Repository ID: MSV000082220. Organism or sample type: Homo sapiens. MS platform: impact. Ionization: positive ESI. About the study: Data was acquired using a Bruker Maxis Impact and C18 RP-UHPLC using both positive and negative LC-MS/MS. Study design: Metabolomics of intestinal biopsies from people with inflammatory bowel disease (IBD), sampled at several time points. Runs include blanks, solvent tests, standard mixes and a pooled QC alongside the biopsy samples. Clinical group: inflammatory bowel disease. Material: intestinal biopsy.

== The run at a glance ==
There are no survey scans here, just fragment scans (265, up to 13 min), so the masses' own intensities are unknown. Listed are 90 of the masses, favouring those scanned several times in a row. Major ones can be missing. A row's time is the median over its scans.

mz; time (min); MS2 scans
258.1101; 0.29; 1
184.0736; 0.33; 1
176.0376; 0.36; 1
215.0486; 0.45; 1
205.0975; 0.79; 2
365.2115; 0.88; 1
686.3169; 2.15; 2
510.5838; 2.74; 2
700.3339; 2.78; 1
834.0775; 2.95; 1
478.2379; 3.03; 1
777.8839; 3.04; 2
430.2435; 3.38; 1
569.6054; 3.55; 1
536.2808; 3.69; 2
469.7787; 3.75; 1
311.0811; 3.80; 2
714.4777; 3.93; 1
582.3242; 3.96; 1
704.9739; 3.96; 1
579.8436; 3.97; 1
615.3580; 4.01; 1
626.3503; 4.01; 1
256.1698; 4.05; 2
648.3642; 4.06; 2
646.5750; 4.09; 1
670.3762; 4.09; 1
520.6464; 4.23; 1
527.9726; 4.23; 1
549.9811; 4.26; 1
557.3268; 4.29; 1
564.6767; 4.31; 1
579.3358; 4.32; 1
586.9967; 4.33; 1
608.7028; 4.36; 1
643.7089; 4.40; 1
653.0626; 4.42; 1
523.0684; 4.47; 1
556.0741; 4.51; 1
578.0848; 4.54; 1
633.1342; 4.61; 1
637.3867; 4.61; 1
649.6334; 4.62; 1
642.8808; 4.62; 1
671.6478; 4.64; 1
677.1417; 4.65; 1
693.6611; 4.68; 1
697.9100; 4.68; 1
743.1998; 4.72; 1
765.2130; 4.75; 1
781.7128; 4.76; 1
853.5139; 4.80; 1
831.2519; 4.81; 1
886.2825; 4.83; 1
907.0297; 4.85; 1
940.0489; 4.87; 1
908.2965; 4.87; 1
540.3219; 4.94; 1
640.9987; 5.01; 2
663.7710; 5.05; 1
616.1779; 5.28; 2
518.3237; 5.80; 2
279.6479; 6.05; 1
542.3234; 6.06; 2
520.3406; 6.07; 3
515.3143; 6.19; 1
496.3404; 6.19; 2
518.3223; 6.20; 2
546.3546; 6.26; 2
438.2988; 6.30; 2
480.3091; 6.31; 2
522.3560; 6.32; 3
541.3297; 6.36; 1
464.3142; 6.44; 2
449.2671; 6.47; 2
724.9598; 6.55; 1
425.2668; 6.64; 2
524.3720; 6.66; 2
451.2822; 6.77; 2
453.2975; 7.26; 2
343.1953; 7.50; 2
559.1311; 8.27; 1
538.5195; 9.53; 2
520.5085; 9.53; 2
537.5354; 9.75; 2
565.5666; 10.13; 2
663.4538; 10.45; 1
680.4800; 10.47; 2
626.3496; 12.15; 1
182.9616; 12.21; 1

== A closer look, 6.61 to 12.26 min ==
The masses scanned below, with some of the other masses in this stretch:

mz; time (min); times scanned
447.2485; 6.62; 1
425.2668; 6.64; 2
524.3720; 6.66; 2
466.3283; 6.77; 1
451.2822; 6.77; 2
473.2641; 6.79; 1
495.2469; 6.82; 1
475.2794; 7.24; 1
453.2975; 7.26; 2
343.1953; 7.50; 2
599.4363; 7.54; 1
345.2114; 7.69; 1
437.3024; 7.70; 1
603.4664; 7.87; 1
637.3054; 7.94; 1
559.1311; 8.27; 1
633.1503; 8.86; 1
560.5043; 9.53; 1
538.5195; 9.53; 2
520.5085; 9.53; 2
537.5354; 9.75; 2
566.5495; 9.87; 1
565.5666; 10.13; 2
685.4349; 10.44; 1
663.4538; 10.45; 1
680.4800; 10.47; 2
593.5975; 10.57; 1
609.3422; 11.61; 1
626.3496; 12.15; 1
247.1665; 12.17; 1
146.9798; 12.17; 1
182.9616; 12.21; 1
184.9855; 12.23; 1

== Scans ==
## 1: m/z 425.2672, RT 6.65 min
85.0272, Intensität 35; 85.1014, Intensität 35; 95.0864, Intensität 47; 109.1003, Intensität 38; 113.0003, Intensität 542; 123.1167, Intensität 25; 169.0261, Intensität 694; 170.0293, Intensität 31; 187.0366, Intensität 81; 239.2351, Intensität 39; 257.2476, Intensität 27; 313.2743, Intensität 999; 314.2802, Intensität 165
[M+H]+ of C20H41O7P; a weak lead is CCCCCCCCCCCCCCCC(=O)OCC(O)COP(=O)(O)OC or something close to it. Confidence 0.62. Class: Glycerophospholipids.
Peaks: 95.0864 C7H11+; 113.0003 CH6O4P+; 169.0261 C4H10O5P+; 187.0366 C4H12O6P+; 313.2743 C19H37O3+

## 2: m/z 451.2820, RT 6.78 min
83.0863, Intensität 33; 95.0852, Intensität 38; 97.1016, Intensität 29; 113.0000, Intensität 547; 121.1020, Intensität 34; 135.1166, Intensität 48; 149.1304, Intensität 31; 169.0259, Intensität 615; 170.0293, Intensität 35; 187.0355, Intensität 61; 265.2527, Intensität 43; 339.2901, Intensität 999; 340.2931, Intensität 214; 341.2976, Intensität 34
[M+H]+ of C22H43O7P; a weak lead is CCCCCCCCC=CCCCCCCCC(=O)OCC(O)COP(=O)(O)OC or something close to it. Confidence 0.63. Class: Glycerophospholipids.
Peaks: 113.0000 CH6O4P+; 135.1166 C10H15+; 169.0259 C4H10O5P+; 265.2527 C18H33O+; 339.2901 C21H39O3+

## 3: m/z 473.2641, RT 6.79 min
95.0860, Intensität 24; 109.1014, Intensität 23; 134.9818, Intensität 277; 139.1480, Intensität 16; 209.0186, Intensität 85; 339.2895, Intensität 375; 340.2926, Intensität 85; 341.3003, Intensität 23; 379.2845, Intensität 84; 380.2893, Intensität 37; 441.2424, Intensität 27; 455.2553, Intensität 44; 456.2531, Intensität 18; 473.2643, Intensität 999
Appears at about the same time as scan 2, and together they fit one molecule, C22H43O7P, as [M+H]+ there and [M+Na]+ here. [M+Na]+ of C22H43O7P; a weak lead is CCCCCCCCC=CCCCCCCCC(=O)OCC(O)COP(=O)(O)OC or something close to it. Confidence 0.57. Class: Glycerophospholipids.
Peaks: 95.0860 C7H11+; 109.1014 C8H13+; 134.9818 CH5NaO4P+; 139.1480 C10H19+; 209.0186 C4H11NaO6P+; 339.2895 C21H39O3+; 455.2553 C22H41NaO6P+ (loss of H2O); 473.2643 precursor

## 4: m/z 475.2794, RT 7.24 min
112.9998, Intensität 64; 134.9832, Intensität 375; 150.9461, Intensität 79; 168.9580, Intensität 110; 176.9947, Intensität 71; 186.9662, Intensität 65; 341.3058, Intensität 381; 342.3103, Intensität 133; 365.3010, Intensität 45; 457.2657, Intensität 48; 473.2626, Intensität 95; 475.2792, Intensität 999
The ion is C22H45NaO7P+. A better scan would help confirm this.

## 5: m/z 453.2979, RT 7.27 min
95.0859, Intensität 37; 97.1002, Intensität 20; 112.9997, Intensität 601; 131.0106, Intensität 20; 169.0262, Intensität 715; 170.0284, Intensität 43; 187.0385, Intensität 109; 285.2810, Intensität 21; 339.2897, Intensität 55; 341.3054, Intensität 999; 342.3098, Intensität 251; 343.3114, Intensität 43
[M+H]+ of C22H45O7P; a weak lead is CCCCCCCCCCCCCCCCCC(=O)OCC(O)COP(=O)(O)OC or something close to it. Confidence 0.67. Class: Glycerophospholipids.
Peaks: 112.9997 CH6O4P+; 169.0262 C4H10O5P+; 339.2897 C21H39O3+; 341.3054 C21H41O3+

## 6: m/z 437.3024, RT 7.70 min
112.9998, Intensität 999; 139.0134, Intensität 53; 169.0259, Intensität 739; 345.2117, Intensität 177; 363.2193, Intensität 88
Ion formula probably C22H46O6P+. This ion alone may not settle the call. Confidence 0.59.
Peaks: 112.9998 CH6O4P+; 169.0259 C4H10O5P+

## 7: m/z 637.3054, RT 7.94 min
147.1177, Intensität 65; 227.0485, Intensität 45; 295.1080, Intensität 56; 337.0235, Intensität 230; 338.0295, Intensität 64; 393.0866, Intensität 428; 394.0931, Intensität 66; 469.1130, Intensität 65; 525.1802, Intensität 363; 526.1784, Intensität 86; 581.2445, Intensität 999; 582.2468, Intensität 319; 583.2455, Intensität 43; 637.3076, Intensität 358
Ion formula probably C33H51O8P2+. Confidence 0.58.
Peaks: 147.1177 C11H15+; 295.1080 C8H25O7P2+; 337.0235 C11H15O8P2+; 393.0866 C15H23O8P2+; 525.1802 C25H35O8P2+; 581.2445 C29H43O8P2+ (loss of C4H8); 637.3076 precursor
Candidates for C33H50O8P2 [M+H]+, with the chance of each: 0.47 CC(C)(C)c1ccc(OP2(=O)OCC3(CO2)COP(=O)(Oc2ccc(C(C)(C)C)cc2C(C)(C)C)OC3)c(C(C)(C)C)c1; 0.53 not listed

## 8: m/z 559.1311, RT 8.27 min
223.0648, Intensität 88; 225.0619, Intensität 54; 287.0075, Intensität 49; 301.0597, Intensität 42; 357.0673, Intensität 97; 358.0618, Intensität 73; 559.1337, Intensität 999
Reads as siloxane background ion. A better scan would help confirm this. Confidence 0.93.

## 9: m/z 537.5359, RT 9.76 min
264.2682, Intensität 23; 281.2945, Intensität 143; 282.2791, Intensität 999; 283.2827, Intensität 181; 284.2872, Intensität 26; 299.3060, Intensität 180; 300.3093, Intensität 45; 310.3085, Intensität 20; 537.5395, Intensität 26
[M+H]+ of C34H68N2O2; a weak lead is N-[2-(hexadecanoylamino)ethyl]hexadecanamide, CCCCCCCCCCCCCCCC(=O)NCCNC(=O)CCCCCCCCCCCCCCC or something close to it. Confidence 0.68. Class: Fatty Acyls.
Peaks: 281.2945 C18H37N2+; 282.2791 C18H36NO+; 299.3060 C18H39N2O+; 537.5395 precursor

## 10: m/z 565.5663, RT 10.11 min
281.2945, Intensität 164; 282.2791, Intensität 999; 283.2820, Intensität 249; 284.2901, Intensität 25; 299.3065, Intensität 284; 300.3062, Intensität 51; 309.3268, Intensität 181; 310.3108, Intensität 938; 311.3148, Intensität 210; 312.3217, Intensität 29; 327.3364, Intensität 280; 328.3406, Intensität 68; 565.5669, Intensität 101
[M+H]+ of C36H72N2O2; probably N-[2-(hexadecanoylamino)ethyl]octadecanamide, CCCCCCCCCCCCCCCCCC(=O)NCCNC(=O)CCCCCCCCCCCCCCC or a near isomer. Confidence 0.73. Class: Fatty Acyls.
Peaks: 281.2945 C18H37N2+; 282.2791 C18H36NO+; 299.3065 C18H39N2O+; 309.3268 C20H41N2+; 310.3108 C20H40NO+; 327.3364 C20H43N2O+; 565.5669 precursor

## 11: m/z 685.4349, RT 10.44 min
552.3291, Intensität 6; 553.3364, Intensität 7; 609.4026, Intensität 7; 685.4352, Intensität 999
Ion formula probably C42H63NaO4P+. This ion alone may not settle the call.

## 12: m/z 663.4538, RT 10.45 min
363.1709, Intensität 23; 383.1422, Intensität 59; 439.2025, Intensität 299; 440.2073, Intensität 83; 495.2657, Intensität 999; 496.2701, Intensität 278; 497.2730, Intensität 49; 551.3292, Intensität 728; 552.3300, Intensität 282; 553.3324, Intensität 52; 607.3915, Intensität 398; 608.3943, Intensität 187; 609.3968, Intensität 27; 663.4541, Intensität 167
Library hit: Tris(2,4-di-tert-butylphenyl)phosphate; C42H63O4P; [M+H]+; CC(C)(C)c1ccc(OP(=O)(Oc2ccc(C(C)(C)C)cc2C(C)(C)C)Oc2ccc(C(C)(C)C)cc2C(C)(C)C)c(C(C)(C)C)c1. Belongs to Organic acids and derivatives / Organic phosphoric acids and derivatives.
Peaks: 383.1422 C22H24O4P+; 439.2025 C26H32O4P+; 495.2657 C30H40O4P+; 551.3292 C34H48O4P+; 607.3915 C38H56O4P+ (loss of C4H8); 663.4541 precursor

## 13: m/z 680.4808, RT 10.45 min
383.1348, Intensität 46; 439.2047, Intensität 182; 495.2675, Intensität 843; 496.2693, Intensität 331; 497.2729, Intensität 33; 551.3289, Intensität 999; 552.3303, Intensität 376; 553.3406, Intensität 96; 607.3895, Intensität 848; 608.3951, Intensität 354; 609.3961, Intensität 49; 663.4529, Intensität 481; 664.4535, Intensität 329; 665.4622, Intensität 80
Appears at about the same time as scan 12, and the two masses fit one molecule, C42H63O4P, as [M+H]+ there and [M+NH4]+ here. [M+NH4]+ of C42H63O4P, probably Tris(2,4-di-tert-butylphenyl)phosphate, CC(C)(C)c1ccc(OP(=O)(Oc2ccc(C(C)(C)C)cc2C(C)(C)C)Oc2ccc(C(C)(C)C)cc2C(C)(C)C)c(C(C)(C)C)c1. Confidence 0.80. Class: Organic phosphoric acids and derivatives.
Peaks: 439.2047 C26H32O4P+; 495.2675 C30H40O4P+; 551.3289 C34H48O4P+; 607.3895 C38H56O4P+ (loss of C4H11N); 663.4529 C42H64O4P+ (loss of NH3)
Candidates for C42H63O4P [M+NH4]+, with the chance of each: 0.80 Tris(2,4-di-tert-butylphenyl)phosphate, CC(C)(C)c1ccc(OP(=O)(Oc2ccc(C(C)(C)C)cc2C(C)(C)C)Oc2ccc(C(C)(C)C)cc2C(C)(C)C)c(C(C)(C)C)c1; 0.20 not listed

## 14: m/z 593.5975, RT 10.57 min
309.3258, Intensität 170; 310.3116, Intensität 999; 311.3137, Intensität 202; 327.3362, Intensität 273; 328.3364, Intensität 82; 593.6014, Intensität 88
[M+H]+ of C38H76N2O2; probably CCCCCCCCCCCCCCCCCC(=O)NCCNC(=O)CCCCCCCCCCCCCCCCC or a near isomer. Confidence 0.75. Class: Fatty Acyls.
Peaks: 309.3258 C20H41N2+; 310.3116 C20H40NO+; 327.3362 C20H43N2O+; 593.6014 precursor

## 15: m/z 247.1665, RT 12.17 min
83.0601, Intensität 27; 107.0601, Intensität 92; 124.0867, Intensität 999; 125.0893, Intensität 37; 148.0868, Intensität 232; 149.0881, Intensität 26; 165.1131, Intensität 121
Ion formula probably C12H19N6+. Confidence 0.74.
Peaks: 107.0601 C6H7N2+; 148.0868 C8H10N3+ (loss of C4H9N3); 165.1131 C8H13N4+ (loss of C4H6N2)

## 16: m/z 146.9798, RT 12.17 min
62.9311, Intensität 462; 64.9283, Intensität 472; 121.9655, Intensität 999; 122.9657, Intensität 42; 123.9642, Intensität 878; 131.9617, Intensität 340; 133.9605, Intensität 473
Reads as inorganic or metal-containing ion. Confidence 0.80.

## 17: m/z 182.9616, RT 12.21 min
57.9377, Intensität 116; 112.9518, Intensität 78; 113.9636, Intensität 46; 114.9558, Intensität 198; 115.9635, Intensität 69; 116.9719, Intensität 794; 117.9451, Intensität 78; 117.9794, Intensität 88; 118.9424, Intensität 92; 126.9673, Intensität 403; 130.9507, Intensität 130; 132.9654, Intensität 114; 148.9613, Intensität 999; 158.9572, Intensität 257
Reads as inorganic or metal-containing ion. Confidence 0.80.

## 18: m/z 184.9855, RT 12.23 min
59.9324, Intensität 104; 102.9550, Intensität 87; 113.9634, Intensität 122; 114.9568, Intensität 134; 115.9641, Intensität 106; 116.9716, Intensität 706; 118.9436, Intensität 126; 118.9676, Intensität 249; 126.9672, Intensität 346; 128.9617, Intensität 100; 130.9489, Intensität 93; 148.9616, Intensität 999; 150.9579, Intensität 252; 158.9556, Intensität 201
Reads as inorganic or metal-containing ion. Confidence 0.80.

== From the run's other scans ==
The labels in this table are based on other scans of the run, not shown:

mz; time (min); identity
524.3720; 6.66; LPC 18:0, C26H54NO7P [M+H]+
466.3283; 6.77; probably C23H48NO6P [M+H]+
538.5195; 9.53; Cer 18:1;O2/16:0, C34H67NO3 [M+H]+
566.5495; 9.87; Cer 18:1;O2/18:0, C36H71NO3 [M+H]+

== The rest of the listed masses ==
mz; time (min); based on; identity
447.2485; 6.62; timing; probably [M+Na]+ of the molecule that gives 425.2668 (tentatively CCCCCCCCCCCCCCCC(=O)OCC(O)COP(=O)(O)OC or an isomer)
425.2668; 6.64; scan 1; tentatively CCCCCCCCCCCCCCCC(=O)OCC(O)COP(=O)(O)OC or an isomer, C20H41O7P [M+H]+
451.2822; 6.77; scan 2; tentatively CCCCCCCCC=CCCCCCCCC(=O)OCC(O)COP(=O)(O)OC or an isomer, C22H43O7P [M+H]+
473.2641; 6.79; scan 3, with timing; probably [M+Na]+ of the molecule that gives 451.2822 (tentatively CCCCCCCCC=CCCCCCCCC(=O)OCC(O)COP(=O)(O)OC or an isomer)
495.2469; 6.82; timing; probably [M+2Na-H]+ of the molecule that gives 451.2822 (tentatively CCCCCCCCC=CCCCCCCCC(=O)OCC(O)COP(=O)(O)OC or an isomer)
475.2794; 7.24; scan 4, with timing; probably [M+Na]+ of the molecule that gives 453.2975 (tentatively CCCCCCCCCCCCCCCCCC(=O)OCC(O)COP(=O)(O)OC or an isomer)
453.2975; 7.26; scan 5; tentatively CCCCCCCCCCCCCCCCCC(=O)OCC(O)COP(=O)(O)OC or an isomer, C22H45O7P [M+H]+
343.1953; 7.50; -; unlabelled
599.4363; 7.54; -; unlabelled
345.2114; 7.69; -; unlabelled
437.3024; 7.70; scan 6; tentatively C22H46O6P+
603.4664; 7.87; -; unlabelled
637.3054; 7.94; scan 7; tentatively C33H51O8P2+
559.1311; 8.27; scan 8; probably a siloxane background ion
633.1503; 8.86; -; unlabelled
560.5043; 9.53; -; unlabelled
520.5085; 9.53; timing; probably [M+H-H2O]+ of the molecule that gives 538.5195 (Cer 18:1;O2/16:0)
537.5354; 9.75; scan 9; tentatively N-[2-(hexadecanoylamino)ethyl]hexadecanamide or an isomer, C34H68N2O2 [M+H]+, usually a lab contaminant
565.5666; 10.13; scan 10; likely N-[2-(hexadecanoylamino)ethyl]octadecanamide or an isomer, C36H72N2O2 [M+H]+, usually a lab contaminant
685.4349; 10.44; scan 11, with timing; probably [M+Na]+ of the molecule that gives 663.4538 (putatively Tris(2,4-di-tert-butylphenyl)phosphate), usually a lab contaminant
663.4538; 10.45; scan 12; putatively Tris(2,4-di-tert-butylphenyl)phosphate, C42H63O4P [M+H]+, usually a lab contaminant
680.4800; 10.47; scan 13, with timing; probably [M+NH4]+ of the molecule that gives 663.4538 (putatively Tris(2,4-di-tert-butylphenyl)phosphate), usually a lab contaminant
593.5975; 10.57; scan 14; likely CCCCCCCCCCCCCCCCCC(=O)NCCNC(=O)CCCCCCCCCCCCCCCCC or an isomer, C38H76N2O2 [M+H]+, usually a lab contaminant
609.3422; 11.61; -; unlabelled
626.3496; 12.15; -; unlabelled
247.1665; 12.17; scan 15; tentatively C12H19N6+
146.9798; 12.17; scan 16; probably an inorganic or metal-containing ion
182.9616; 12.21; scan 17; probably an inorganic or metal-containing ion
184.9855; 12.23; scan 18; probably an inorganic or metal-containing ion

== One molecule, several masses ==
- At 6.64 min, 2 masses probably come from one molecule, tentatively CCCCCCCCCCCCCCCC(=O)OCC(O)COP(=O)(O)OC or an isomer (C20H41O7P): 425.2668 [M+H]+ and 447.2485 [M+Na]+.
- At 6.77 min, 3 masses probably come from one molecule, tentatively CCCCCCCCC=CCCCCCCCC(=O)OCC(O)COP(=O)(O)OC or an isomer (C22H43O7P): 451.2822 [M+H]+, 473.2641 [M+Na]+ and 495.2469 [M+2Na-H]+.
- At 7.26 min, 2 masses probably come from one molecule, tentatively CCCCCCCCCCCCCCCCCC(=O)OCC(O)COP(=O)(O)OC or an isomer (C22H45O7P): 453.2975 [M+H]+ and 475.2794 [M+Na]+.
- At 9.53 min, 2 masses probably come from one molecule, Cer 18:1;O2/16:0 (C34H67NO3): 538.5195 [M+H]+ and 520.5085 [M+H-H2O]+.
- At 10.45 min, 3 masses probably come from one molecule, putatively Tris(2,4-di-tert-butylphenyl)phosphate (C42H63O4P), usually a lab contaminant: 663.4538 [M+H]+, 685.4349 [M+Na]+ and 680.4800 [M+NH4]+.